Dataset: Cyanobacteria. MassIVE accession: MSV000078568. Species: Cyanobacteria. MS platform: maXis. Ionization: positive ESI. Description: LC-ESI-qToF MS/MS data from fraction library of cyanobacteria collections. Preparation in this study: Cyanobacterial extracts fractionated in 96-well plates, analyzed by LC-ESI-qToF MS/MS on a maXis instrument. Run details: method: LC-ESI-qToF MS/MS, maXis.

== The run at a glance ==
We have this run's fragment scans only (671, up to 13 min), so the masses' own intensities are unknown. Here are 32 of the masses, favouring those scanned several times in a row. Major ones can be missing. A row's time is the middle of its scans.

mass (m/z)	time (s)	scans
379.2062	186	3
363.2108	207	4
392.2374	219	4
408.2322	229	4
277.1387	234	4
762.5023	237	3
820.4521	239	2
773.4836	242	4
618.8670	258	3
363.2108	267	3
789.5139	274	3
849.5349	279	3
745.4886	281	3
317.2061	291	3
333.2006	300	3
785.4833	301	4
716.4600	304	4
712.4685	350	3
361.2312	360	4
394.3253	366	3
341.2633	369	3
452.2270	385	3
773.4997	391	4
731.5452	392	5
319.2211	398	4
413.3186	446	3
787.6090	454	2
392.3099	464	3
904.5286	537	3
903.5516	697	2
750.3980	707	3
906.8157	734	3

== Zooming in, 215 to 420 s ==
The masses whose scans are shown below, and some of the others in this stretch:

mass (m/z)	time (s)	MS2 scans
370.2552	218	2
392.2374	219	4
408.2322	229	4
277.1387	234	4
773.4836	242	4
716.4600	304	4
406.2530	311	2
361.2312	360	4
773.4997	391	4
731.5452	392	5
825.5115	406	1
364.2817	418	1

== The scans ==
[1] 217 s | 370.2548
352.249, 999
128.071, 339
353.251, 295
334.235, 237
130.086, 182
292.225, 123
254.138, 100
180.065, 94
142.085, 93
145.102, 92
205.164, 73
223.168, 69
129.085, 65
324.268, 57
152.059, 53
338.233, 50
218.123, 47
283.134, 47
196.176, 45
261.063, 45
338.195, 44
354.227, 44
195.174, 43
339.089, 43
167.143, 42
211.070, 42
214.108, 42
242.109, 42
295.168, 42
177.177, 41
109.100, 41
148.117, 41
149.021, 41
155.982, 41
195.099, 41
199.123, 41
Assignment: Best ion formula, uncertain: C20H36NO5+.
Annotated peaks: 354.227 C19H32NO5+ loss of CH4; 352.249 C20H34NO4+ loss of H2O; 338.233 C19H32NO4+ loss of CH4O; 334.235 C20H32NO3+ loss of 2 H2O; 292.225 C18H30NO2+ loss of C2H6O3; 254.138 C13H20NO4+; 223.168 C14H23O2+; 214.108 C10H16NO4+; 195.174 C13H23O+; 180.065 C9H10NO3+; 167.143 C11H19O+; 149.021 C8H5O3+; 145.102 C11H13+; 142.085 C7H12NO2+; 130.086 C6H12NO2+; 128.071 C6H10NO2+; 109.100 C8H13+

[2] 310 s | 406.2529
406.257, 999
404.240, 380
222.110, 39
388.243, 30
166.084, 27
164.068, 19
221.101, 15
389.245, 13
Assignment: Best ion formula, uncertain: C21H37NNaO5+. Another ion of the same compound would help confirm this.

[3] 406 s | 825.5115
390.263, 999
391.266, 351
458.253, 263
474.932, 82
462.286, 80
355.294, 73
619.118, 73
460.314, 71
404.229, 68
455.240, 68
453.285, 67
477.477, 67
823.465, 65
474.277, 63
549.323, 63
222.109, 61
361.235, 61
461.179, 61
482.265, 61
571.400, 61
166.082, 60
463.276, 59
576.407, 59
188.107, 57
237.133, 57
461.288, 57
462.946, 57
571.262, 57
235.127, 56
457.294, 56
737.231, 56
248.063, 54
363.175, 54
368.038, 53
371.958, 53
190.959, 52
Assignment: Best ion formula, uncertain: C44H69N6O9+. Another ion of the same compound would help confirm this.
Annotated peaks: 571.262 C30H39N2O9+; 477.477 C31H61N2O+; 355.294 C20H39N2O3+; 248.063 C6H10N5O6+; 235.127 C9H19N2O5+; 222.109 C7H16N3O5+; 188.107 C12H14NO+; 166.082 C4H12N3O4+

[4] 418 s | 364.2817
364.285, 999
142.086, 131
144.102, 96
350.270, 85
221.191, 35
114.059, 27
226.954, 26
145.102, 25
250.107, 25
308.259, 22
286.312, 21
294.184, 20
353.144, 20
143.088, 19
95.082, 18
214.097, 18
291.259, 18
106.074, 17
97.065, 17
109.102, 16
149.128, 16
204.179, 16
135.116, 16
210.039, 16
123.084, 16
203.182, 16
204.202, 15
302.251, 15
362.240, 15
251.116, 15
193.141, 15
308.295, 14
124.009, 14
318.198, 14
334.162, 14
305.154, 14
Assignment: Best ion formula, uncertain: C22H38NO3+. This scan alone may not settle the call.
Annotated peaks: 364.285 C22H38NO3+ (precursor); 350.270 C21H36NO3+ loss of CH2; 308.295 C20H38NO+ loss of C2O2; 308.259 C19H34NO2+ loss of C3H4O; 302.251 C20H32NO+ loss of C2H6O2; 221.191 C15H25O+; 203.182 C15H23+; 144.102 C7H14NO2+; 142.086 C7H12NO2+; 135.116 C10H15+; 109.102 C8H13+; 97.065 C6H9O+

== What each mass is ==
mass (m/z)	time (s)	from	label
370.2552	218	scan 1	tentatively C20H36NO5+
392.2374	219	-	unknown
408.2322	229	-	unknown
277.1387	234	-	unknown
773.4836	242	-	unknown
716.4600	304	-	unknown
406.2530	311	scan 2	tentatively C21H37NNaO5+
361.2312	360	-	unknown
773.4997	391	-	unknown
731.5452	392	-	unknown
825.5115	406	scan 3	tentatively C44H69N6O9+
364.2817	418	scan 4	tentatively C22H38NO3+